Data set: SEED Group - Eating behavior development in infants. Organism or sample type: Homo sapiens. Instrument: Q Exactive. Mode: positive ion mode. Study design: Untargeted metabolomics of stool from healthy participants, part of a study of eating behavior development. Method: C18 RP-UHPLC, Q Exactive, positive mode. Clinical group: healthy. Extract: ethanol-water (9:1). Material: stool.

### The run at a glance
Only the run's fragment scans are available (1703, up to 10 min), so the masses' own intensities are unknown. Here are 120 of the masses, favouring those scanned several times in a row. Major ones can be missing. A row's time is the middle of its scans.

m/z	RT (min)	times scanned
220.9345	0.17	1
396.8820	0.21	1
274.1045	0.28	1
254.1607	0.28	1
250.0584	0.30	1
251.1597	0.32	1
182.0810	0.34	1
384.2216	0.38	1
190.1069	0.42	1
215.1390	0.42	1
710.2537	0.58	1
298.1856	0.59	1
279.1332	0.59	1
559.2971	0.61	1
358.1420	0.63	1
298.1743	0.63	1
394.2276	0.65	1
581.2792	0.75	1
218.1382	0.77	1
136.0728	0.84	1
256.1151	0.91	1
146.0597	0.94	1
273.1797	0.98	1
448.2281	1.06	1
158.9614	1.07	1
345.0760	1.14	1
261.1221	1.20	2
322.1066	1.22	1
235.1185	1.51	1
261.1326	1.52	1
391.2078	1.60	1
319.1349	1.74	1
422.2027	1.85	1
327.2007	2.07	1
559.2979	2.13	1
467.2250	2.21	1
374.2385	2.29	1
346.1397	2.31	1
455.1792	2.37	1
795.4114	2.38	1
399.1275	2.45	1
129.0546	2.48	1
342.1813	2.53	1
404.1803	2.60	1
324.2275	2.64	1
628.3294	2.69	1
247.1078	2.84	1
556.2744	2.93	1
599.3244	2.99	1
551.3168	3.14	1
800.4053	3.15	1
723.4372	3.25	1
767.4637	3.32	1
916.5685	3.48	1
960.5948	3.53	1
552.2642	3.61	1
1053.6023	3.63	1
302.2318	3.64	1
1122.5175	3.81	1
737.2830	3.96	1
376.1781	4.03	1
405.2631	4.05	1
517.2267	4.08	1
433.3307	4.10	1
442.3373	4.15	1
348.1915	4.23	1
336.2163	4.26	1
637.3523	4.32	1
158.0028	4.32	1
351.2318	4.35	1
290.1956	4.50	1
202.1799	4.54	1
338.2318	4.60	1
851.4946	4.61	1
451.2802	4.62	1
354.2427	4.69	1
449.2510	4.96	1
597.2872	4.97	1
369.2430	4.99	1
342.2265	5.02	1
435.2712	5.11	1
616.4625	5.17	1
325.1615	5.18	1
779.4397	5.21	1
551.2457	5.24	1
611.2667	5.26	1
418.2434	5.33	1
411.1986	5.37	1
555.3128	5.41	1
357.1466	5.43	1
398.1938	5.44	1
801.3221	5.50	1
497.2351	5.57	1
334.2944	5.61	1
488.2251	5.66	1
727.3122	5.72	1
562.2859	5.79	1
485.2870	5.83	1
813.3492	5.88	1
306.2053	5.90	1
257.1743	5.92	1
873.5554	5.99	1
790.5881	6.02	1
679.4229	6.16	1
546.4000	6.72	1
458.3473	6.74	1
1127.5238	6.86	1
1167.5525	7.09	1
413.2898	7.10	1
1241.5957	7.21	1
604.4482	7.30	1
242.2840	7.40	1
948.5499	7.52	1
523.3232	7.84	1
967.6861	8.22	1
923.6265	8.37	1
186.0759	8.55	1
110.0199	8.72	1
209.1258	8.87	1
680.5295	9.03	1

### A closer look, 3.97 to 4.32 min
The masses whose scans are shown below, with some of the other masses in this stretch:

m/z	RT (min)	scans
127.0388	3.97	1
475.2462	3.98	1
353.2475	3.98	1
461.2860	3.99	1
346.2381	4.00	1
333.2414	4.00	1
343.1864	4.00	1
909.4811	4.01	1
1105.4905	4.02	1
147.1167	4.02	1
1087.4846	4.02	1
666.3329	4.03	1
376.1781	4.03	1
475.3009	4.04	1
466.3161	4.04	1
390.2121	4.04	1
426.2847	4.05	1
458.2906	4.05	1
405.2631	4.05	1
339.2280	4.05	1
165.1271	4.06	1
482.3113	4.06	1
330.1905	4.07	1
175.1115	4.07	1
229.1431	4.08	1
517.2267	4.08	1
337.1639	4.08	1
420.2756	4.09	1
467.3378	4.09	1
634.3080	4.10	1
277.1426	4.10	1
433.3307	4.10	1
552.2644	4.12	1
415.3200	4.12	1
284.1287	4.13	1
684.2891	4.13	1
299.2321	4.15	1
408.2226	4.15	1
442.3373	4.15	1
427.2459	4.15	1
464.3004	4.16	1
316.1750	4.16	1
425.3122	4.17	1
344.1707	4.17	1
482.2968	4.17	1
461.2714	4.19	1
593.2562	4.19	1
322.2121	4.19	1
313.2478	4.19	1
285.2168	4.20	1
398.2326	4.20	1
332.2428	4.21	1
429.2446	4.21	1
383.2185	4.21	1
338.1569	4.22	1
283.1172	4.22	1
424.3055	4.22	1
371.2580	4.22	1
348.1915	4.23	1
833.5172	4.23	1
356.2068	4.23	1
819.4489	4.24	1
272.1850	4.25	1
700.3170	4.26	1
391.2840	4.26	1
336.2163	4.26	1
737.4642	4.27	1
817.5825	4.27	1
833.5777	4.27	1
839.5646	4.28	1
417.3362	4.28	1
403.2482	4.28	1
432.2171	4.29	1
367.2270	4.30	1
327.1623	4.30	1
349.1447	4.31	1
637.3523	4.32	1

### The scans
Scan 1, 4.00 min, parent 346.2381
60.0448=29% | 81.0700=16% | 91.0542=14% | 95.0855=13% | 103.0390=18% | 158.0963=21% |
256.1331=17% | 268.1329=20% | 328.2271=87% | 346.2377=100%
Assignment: Tentative composition C21H32NO3+. Confidence 0.83.
Peaks:
346.2377 C21H32NO3+ precursor
328.2271 C21H30NO2+ loss of H2O
158.0963 C11H12N+
103.0390 C4H7O3+
95.0855 C7H11+
91.0542 C7H7+
81.0700 C6H9+
60.0448 C2H6NO+
Ranked candidates for C21H31NO3 [M+H]+:
CC12CCC3C(CC4(O)C5CCN4CCC35C)C1CC1OC(=O)CC12 14%
CC12CCC3C(CCC4CCN5CCC43C5O)C1CC1OC(=O)CC12 3%
none of these 83%

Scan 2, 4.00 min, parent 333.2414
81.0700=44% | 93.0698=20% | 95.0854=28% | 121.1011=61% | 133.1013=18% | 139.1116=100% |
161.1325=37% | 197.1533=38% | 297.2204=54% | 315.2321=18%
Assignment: Ion formula C21H33O3+; adduct and structure open. Confidence 1.00.
Peaks:
315.2321 C21H31O2+ loss of H2O
297.2204 C21H29O+ loss of 2 H2O
197.1533 C12H21O2+
161.1325 C12H17+
139.1116 C9H15O+
121.1011 C9H13+
95.0854 C7H11+
93.0698 C7H9+
81.0700 C6H9+

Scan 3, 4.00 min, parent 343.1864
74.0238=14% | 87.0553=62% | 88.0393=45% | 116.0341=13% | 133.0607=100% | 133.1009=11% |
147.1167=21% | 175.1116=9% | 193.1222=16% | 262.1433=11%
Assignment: Ion C16H27N2O6+, likely [M+H]+ of C16H26N2O6; structure open. Confidence 0.98. Likely class: Carboxylic acids and derivatives.
Peaks:
262.1433 C15H20NO3+
193.1222 C12H17O2+
175.1116 C12H15O+
147.1167 C11H15+
133.0607 C4H9N2O3+
116.0341 C4H6NO3+
88.0393 C3H6NO2+
87.0553 C3H7N2O+
74.0238 C2H4NO2+

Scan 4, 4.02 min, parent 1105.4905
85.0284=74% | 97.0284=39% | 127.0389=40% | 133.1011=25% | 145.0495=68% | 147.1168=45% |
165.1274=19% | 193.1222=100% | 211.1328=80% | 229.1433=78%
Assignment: By mass alone: 165.1274 C11H17O+, 147.1168 C11H15+, 145.0495 C6H9O4+, 127.0389 C6H7O3+, 97.0284 C5H5O2+, 85.0284 C4H5O2+. No confident formula. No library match.

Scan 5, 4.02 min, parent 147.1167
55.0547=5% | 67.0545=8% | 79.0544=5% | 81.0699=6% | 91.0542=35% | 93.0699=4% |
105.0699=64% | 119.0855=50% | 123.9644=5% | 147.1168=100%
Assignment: Ion formula C11H15+; adduct and structure open. May be an in-source fragment. Confidence 1.00.
Peaks:
147.1168 C11H15+ precursor
119.0855 C9H11+ loss of C2H4
105.0699 C8H9+ loss of C3H6
93.0699 C7H9+ loss of C4H6
91.0542 C7H7+ loss of C4H8
81.0699 C6H9+ loss of C5H6
79.0544 C6H7+ loss of C5H8
67.0545 C5H7+ loss of C6H8
55.0547 C4H7+ loss of C7H8

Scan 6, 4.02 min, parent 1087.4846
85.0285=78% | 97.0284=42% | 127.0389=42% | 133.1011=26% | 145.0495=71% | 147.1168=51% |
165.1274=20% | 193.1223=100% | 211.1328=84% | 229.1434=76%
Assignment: By mass alone: 165.1274 C11H17O+, 147.1168 C11H15+, 145.0495 C6H9O4+, 127.0389 C6H7O3+, 97.0284 C5H5O2+, 85.0285 C4H5O2+. No confident formula. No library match.

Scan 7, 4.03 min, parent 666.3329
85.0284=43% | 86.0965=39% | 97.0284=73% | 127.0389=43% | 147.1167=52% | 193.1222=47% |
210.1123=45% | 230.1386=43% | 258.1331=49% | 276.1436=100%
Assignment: Tentative composition C30H52NO15+. Confidence 0.69.
Peaks:
276.1436 C12H22NO6+
258.1331 C12H20NO5+
230.1386 C11H20NO4+
210.1123 C11H16NO3+
193.1222 C12H17O2+
147.1167 C11H15+
127.0389 C6H7O3+
97.0284 C5H5O2+
85.0284 C4H5O2+

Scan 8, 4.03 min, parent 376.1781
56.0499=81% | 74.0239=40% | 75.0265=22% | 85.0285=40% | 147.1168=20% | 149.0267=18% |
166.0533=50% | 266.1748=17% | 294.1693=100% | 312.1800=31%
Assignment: Ion C17H30NO6S+, likely [M+H]+ of C17H29NO6S; structure open. Confidence 0.93. Likely class: Carboxylic acids and derivatives.
Peaks:
312.1800 C16H26NO5+ loss of CH4OS
294.1693 C16H24NO4+
266.1748 C15H24NO3+
166.0533 C5H12NO3S+
149.0267 C5H9O3S+
147.1168 C11H15+
85.0285 C4H5O2+
75.0265 C3H7S+
74.0239 C2H4NO2+
56.0499 C3H6N+

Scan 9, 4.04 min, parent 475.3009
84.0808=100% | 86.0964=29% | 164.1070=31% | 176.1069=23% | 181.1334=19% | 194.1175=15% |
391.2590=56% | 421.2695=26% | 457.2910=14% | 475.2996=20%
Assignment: Ion C23H43N2O8+, likely [M+H]+ of C23H42N2O8; structure open. Confidence 0.80.
Peaks:
475.2996 C23H43N2O8+ precursor
457.2910 C23H41N2O7+ loss of H2O
421.2695 C23H37N2O5+ loss of 3 H2O
391.2590 C22H35N2O4+
194.1175 C11H16NO2+
181.1334 C10H17N2O+
176.1069 C11H14NO+
164.1070 C10H14NO+
86.0964 C5H12N+
84.0808 C5H10N+

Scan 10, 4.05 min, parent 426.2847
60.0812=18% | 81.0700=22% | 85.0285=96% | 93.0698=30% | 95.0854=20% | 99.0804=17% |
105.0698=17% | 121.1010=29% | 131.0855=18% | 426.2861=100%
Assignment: Lipid: CAR 16:3;O2 (C23H39NO6, [M+H]+).
Peaks:
426.2861 C23H40NO6+ precursor
131.0855 C10H11+
121.1010 C9H13+
105.0698 C8H9+
99.0804 C6H11O+
95.0854 C7H11+
93.0698 C7H9+
85.0285 C4H5O2+
81.0700 C6H9+
60.0812 C3H10N+

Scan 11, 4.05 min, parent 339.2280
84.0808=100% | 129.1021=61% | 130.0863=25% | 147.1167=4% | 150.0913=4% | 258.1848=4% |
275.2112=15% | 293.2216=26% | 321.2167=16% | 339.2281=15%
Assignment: Level 3: related to FA 12:2 amide of lysine, with +O -H2 (+13.9793 Da). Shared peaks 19, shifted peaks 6. Formula C18H30N2O4, [M+H]+. Probably CH2 oxidized to a carbonyl; the site is not known. The formula is firmer than the structure.
Peaks:
339.2281 C18H31N2O4+ precursor
321.2167 C18H29N2O3+ loss of H2O
293.2216 C17H29N2O2+ loss of CH2O2
147.1167 C11H15+
130.0863 C6H12NO2+
129.1021 C6H13N2O+
84.0808 C5H10N+

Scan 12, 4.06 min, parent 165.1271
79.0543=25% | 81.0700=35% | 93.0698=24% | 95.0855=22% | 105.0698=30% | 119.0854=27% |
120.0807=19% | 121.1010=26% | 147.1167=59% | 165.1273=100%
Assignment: Formula only (level 4): ion C11H17O+; adduct uncertain.
Peaks:
165.1273 C11H17O+ precursor
147.1167 C11H15+ loss of H2O
121.1010 C9H13+ loss of C2H4O
119.0854 C9H11+ loss of C2H6O
105.0698 C8H9+ loss of C3H8O
95.0855 C7H11+ loss of C4H6O
93.0698 C7H9+ loss of C4H8O
81.0700 C6H9+ loss of C5H8O
79.0543 C6H7+ loss of C5H10O

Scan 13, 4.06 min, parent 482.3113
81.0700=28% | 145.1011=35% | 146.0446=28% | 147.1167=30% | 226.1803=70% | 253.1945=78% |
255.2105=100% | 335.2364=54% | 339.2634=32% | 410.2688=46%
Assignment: Ion C26H44NO7+, likely [M+H]+ of C26H43NO7; structure open. Confidence 0.92. Likely class: Steroids and steroid derivatives.
Peaks:
410.2688 C26H36NO3+
335.2364 C24H31O+
255.2105 C19H27+
253.1945 C19H25+
226.1803 C13H24NO2+
147.1167 C11H15+
146.0446 C5H8NO4+
145.1011 C11H13+
81.0700 C6H9+

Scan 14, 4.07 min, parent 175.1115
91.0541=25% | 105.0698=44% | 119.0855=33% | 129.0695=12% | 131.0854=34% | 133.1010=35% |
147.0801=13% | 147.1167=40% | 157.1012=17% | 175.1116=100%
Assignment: Mass differences fit H2O to 157.1012, CO to 147.1167, C2H4 to 147.0801, C2H6O to 129.0695. By mass alone: 157.1012 C12H13+, 147.1167 C11H15+, 131.0854 C10H11+, 129.0695 C10H9+, 119.0855 C9H11+, 105.0698 C8H9+, 91.0541 C7H7+. Possible markers: 91.0541 (benzyl or tropylium). No confident formula. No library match.

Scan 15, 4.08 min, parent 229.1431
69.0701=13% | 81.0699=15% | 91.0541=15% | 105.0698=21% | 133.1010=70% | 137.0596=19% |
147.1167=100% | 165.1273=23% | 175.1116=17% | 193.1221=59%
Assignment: Ion formula C12H21O4+; adduct and structure open. Confidence 1.00.
Peaks:
193.1221 C12H17O2+ loss of 2 H2O
175.1116 C12H15O+ loss of 3 H2O
165.1273 C11H17O+ loss of CH2O2 + H2O
147.1167 C11H15+
105.0698 C8H9+
91.0541 C7H7+
81.0699 C6H9+
69.0701 C5H9+

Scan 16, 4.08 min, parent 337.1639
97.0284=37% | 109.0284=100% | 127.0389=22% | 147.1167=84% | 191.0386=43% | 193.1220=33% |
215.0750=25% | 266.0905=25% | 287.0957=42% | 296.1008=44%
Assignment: Tentative composition C18H25O6+. This ion alone may not settle the call. Confidence 0.87.
Peaks:
193.1220 C12H17O2+
147.1167 C11H15+
127.0389 C6H7O3+
109.0284 C6H5O2+
97.0284 C5H5O2+

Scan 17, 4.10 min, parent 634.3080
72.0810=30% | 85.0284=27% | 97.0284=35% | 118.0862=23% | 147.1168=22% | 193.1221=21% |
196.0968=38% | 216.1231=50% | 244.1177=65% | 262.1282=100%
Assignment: By mass alone: 147.1168 C11H15+, 118.0862 C5H12NO2+, 97.0284 C5H5O2+, 85.0284 C4H5O2+, 72.0810 C4H10N+. Formula candidates: C29H48NO14+ 0.18. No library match.

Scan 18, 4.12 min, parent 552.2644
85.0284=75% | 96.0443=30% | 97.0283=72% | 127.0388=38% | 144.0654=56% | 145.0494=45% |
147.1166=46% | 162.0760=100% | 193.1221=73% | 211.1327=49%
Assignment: Ion formula C24H42NO13+; adduct and structure open. Confidence 1.00.
Peaks:
211.1327 C12H19O3+
193.1221 C12H17O2+
162.0760 C6H12NO4+
147.1166 C11H15+
145.0494 C6H9O4+
127.0388 C6H7O3+
97.0283 C5H5O2+
85.0284 C4H5O2+

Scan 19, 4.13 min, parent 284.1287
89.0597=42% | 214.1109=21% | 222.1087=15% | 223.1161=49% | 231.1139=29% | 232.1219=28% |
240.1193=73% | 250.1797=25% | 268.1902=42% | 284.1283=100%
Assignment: By mass alone: 89.0597 C4H9O2+. Possible markers: 89.0597 (polyethylene glycol unit). No confident formula. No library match.

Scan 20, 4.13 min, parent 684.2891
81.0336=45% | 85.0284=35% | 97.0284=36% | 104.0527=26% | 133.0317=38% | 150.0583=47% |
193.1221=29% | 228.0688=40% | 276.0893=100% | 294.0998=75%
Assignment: By mass alone: 97.0284 C5H5O2+, 85.0284 C4H5O2+, 81.0336 C5H5O+. Formula candidates: C29H50NO15S+ 0.08. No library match.

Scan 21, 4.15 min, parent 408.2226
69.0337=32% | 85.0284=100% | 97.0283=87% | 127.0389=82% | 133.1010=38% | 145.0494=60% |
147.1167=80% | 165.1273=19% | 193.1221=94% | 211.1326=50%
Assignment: Ion C18H34NO9+, likely [M+NH4]+ of C18H30O9; structure open. Confidence 0.98.
Peaks:
211.1326 C12H19O3+
193.1221 C12H17O2+
165.1273 C11H17O+
147.1167 C11H15+
145.0494 C6H9O4+
127.0389 C6H7O3+
97.0283 C5H5O2+
85.0284 C4H5O2+
69.0337 C4H5O+

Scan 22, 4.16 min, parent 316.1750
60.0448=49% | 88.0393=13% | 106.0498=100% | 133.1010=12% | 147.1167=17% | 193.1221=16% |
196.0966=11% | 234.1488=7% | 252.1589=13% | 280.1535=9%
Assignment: Ion C15H26NO6+, likely [M+H]+ of C15H25NO6; structure open. Confidence 0.97. Likely class: Carboxylic acids and derivatives.
Peaks:
280.1535 C15H22NO4+ loss of 2 H2O
252.1589 C14H22NO3+ loss of CH2O2 + H2O
234.1488 C14H20NO2+
196.0966 C10H14NO3+
193.1221 C12H17O2+
147.1167 C11H15+
106.0498 C3H8NO3+
88.0393 C3H6NO2+
60.0448 C2H6NO+

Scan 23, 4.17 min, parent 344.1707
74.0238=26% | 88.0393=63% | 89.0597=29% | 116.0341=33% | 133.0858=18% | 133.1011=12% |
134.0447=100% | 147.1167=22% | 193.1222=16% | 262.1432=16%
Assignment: Ion formula C16H26NO7+; adduct and structure open. Confidence 1.00.
Peaks:
262.1432 C15H20NO3+
193.1222 C12H17O2+
147.1167 C11H15+
134.0447 C4H8NO4+
116.0341 C4H6NO3+
89.0597 C4H9O2+
88.0393 C3H6NO2+
74.0238 C2H4NO2+

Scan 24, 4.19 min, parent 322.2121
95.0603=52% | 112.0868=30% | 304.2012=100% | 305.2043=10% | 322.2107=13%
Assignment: Ion C17H28N3O3+, likely [M+H]+ of C17H27N3O3; structure open. Confidence 0.84. Likely class: Fatty Acyls.
Peaks:
322.2107 C17H28N3O3+ precursor
304.2012 C17H26N3O2+ loss of H2O
112.0868 C5H10N3+
95.0603 C5H7N2+

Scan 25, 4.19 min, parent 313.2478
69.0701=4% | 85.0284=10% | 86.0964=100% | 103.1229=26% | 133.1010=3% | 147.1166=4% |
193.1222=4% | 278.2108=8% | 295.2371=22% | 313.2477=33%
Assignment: Ion formula C17H33N2O3+; adduct and structure open. Confidence 0.98.
Peaks:
313.2477 C17H33N2O3+ precursor
295.2371 C17H31N2O2+ loss of H2O
278.2108 C17H28NO2+ loss of H2O + NH3
103.1229 C5H15N2+
86.0964 C5H12N+
85.0284 C4H5O2+
69.0701 C5H9+

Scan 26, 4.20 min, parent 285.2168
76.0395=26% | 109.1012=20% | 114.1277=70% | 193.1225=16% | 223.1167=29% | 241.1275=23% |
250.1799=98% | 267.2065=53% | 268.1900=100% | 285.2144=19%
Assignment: Ion C15H29N2O3+, likely [M+H]+ of C15H28N2O3; structure open. Confidence 0.80.
Peaks:
285.2144 C15H29N2O3+ precursor
268.1900 C15H26NO3+ loss of NH3
267.2065 C15H27N2O2+ loss of H2O
250.1799 C15H24NO2+ loss of H2O + NH3
193.1225 C12H17O2+
114.1277 C7H16N+
109.1012 C8H13+
76.0395 C2H6NO2+

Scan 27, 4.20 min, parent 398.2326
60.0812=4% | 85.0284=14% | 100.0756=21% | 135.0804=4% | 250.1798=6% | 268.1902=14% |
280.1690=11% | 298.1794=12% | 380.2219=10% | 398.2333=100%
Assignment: Ion C24H32NO4+, likely [M+H]+ of C24H31NO4; structure open. Confidence 0.77.
Peaks:
398.2333 C24H32NO4+ precursor
380.2219 C24H30NO3+ loss of H2O
298.1794 C19H24NO2+
280.1690 C19H22NO+
268.1902 C15H26NO3+
250.1798 C15H24NO2+
135.0804 C9H11O+
100.0756 C5H10NO+
85.0284 C4H5O2+
60.0812 C3H10N+

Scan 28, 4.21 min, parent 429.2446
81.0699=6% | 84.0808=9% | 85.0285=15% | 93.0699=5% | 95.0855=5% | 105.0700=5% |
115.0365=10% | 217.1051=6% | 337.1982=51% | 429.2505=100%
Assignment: By mass alone: 105.0700 C8H9+, 95.0855 C7H11+, 93.0699 C7H9+, 85.0285 C4H5O2+, 84.0808 C5H10N+, 81.0699 C6H9+. Possible markers: 84.0808 (lysine or pipecolate immonium). No confident formula. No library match.

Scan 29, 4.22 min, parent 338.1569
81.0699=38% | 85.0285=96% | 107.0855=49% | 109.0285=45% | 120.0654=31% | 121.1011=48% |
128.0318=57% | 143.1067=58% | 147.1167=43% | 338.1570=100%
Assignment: Comes out with scan 22, and together they fit one molecule, C15H25NO6, as [M+H]+ there and [M+Na]+ here. Without that clue: By mass alone: 147.1167 C11H15+, 143.1067 C8H15O2+, 121.1011 C9H13+, 120.0654 C4H10NO3+, 109.0285 C6H5O2+, 107.0855 C8H11+, 85.0285 C4H5O2+, 81.0699 C6H9+. No confident formula. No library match.

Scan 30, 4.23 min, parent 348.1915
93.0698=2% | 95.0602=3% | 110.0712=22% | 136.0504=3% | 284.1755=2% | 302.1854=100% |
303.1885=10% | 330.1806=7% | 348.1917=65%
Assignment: Tentative composition C18H26N3O4+. Confidence 0.72.
Peaks:
348.1917 C18H26N3O4+ precursor
330.1806 C18H24N3O3+ loss of H2O
302.1854 C17H24N3O2+ loss of CH2O2
110.0712 C5H8N3+

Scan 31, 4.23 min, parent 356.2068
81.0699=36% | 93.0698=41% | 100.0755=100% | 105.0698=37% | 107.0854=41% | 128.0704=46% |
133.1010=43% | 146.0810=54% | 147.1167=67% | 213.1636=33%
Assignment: Tentative composition C18H30NO6+. This spectrum alone may not be enough to confirm it. Confidence 0.54.
Peaks:
213.1636 C16H21+
147.1167 C11H15+
146.0810 C6H12NO3+
128.0704 C6H10NO2+
107.0854 C8H11+
105.0698 C8H9+
100.0755 C5H10NO+
93.0698 C7H9+
81.0699 C6H9+

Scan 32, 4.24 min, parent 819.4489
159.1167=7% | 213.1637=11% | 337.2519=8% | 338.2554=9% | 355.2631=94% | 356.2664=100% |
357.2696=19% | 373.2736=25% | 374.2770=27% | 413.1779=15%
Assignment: Tentative composition C42H68NaO14+.

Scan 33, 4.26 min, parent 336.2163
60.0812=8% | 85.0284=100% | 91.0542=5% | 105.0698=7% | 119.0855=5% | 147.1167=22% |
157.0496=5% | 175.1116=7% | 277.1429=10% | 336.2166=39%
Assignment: Ion formula C19H30NO4+; adduct and structure open. Confidence 1.00. Likely class: Fatty Acyls.
Peaks:
336.2166 C19H30NO4+ precursor
277.1429 C16H21O4+ loss of C3H9N
175.1116 C12H15O+
157.0496 C7H9O4+
147.1167 C11H15+
119.0855 C9H11+
105.0698 C8H9+
91.0542 C7H7+
85.0284 C4H5O2+
60.0812 C3H10N+

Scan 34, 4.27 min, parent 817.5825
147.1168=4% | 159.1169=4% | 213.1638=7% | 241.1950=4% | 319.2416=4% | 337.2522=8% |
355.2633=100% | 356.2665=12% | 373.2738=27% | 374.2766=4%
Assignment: Ion formula C48H81O10+; adduct and structure open. Confidence 1.00.
Peaks:
373.2738 C24H37O3+
355.2633 C24H35O2+
337.2522 C24H33O+
319.2416 C24H31+
241.1950 C18H25+
213.1638 C16H21+
159.1169 C12H15+
147.1168 C11H15+

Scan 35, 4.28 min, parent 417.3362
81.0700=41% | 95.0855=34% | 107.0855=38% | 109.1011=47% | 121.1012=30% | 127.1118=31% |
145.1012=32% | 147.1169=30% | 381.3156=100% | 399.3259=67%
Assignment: Ion formula C27H45O3+; adduct and structure open. Confidence 1.00.
Peaks:
399.3259 C27H43O2+ loss of H2O
381.3156 C27H41O+ loss of 2 H2O
147.1169 C11H15+
145.1012 C11H13+
127.1118 C8H15O+
121.1012 C9H13+
109.1011 C8H13+
107.0855 C8H11+
95.0855 C7H11+
81.0700 C6H9+

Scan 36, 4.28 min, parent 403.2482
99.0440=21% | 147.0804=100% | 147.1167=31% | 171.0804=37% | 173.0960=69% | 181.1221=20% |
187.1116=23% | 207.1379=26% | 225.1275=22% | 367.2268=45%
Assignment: Ion C24H35O5+, likely [M+H]+ of C24H34O5; structure open. Confidence 0.99. Likely class: Steroids and steroid derivatives.
Peaks:
367.2268 C24H31O3+ loss of 2 H2O
225.1275 C16H17O+
207.1379 C13H19O2+
187.1116 C13H15O+
181.1221 C11H17O2+
173.0960 C12H13O+
171.0804 C12H11O+
147.1167 C11H15+
147.0804 C10H11O+
99.0440 C5H7O2+

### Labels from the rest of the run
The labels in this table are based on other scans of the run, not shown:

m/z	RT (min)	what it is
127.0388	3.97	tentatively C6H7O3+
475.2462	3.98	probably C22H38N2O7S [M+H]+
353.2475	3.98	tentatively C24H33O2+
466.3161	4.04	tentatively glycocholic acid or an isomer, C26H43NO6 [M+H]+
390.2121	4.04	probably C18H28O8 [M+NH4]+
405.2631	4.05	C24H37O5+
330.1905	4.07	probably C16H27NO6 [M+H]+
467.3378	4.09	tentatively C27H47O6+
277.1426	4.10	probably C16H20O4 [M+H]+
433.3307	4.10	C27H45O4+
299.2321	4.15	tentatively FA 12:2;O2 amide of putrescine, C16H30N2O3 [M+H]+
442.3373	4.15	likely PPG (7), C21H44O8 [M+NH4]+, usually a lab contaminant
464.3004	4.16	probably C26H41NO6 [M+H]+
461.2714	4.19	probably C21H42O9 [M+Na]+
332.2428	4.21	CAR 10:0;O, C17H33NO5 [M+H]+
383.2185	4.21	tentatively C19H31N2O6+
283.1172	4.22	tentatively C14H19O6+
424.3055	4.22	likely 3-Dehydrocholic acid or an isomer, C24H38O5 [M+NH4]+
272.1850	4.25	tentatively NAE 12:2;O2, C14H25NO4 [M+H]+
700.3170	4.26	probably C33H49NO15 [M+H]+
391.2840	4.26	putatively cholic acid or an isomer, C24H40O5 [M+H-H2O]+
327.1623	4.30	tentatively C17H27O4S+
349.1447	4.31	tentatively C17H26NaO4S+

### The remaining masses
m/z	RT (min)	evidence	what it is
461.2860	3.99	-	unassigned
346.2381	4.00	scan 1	tentatively C21H32NO3+
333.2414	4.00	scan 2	C21H33O3+
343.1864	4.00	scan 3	probably C16H26N2O6 [M+H]+
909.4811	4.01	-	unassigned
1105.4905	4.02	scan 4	unassigned
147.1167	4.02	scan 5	C11H15+
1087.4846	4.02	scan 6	unassigned
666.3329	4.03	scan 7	tentatively C30H52NO15+
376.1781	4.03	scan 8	probably C17H29NO6S [M+H]+
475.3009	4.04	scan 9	probably C23H42N2O8 [M+H]+
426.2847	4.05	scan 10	CAR 16:3;O2, C23H39NO6 [M+H]+
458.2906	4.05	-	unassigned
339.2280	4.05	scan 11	probably C18H30N2O4 [M+H]+
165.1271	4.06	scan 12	C11H17O+
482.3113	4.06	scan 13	probably C26H43NO7 [M+H]+
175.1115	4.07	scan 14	unassigned
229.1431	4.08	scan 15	C12H21O4+
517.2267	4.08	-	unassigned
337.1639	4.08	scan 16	tentatively C18H25O6+
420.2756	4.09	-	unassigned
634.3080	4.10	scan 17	unassigned
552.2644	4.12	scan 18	C24H42NO13+
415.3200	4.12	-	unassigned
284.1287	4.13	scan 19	unassigned
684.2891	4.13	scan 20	unassigned
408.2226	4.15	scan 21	probably C18H30O9 [M+NH4]+
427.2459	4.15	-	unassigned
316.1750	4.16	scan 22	probably C15H25NO6 [M+H]+
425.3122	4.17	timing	probably [M+H]+ of the molecule that gives 442.3373 (likely PPG (7)), usually a lab contaminant
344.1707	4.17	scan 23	C16H26NO7+
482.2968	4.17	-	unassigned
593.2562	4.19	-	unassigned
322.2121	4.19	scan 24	probably C17H27N3O3 [M+H]+
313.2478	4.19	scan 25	C17H33N2O3+
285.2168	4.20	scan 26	probably C15H28N2O3 [M+H]+
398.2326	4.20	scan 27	probably C24H31NO4 [M+H]+
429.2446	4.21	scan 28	unassigned
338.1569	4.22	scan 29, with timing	probably [M+Na]+ of the molecule that gives 316.1750 (C15H25NO6)
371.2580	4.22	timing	probably [M+H-2H2O]+ of the molecule that gives 424.3055 (likely 3-Dehydrocholic acid or an isomer)
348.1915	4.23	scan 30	tentatively C18H26N3O4+
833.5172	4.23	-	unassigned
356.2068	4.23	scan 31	tentatively C18H30NO6+
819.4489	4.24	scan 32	tentatively C42H68NaO14+
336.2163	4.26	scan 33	C19H30NO4+
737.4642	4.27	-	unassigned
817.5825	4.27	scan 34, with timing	probably [2M+H]+ of the molecule that gives 391.2840 (putatively cholic acid or an isomer)
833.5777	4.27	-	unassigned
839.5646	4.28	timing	probably [2M+Na]+ of the molecule that gives 391.2840 (putatively cholic acid or an isomer)
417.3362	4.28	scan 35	C27H45O3+
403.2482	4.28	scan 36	probably C24H34O5 [M+H]+
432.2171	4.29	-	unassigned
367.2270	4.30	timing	probably [M+H-2H2O]+ of the molecule that gives 403.2482 (C24H34O5)
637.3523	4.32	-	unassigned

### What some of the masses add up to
- At 4.15 min, 2 masses probably come from one molecule, likely PPG (7) (C21H44O8), usually a lab contaminant: 442.3373 [M+NH4]+ and 425.3122 [M+H]+.
- At 4.16 min, 2 masses probably come from one molecule, C15H25NO6: 316.1750 [M+H]+ and 338.1569 [M+Na]+.
- At 4.22 min, 2 masses probably come from one molecule, likely 3-Dehydrocholic acid or an isomer (C24H38O5): 424.3055 [M+NH4]+ and 371.2580 [M+H-2H2O]+.
- At 4.26 min, 3 masses probably come from one molecule, putatively cholic acid or an isomer (C24H40O5): 391.2840 [M+H-H2O]+, 817.5825 [2M+H]+ and 839.5646 [2M+Na]+.
- At 4.28 min, 2 masses probably come from one molecule, C24H34O5: 403.2482 [M+H]+ and 367.2270 [M+H-2H2O]+.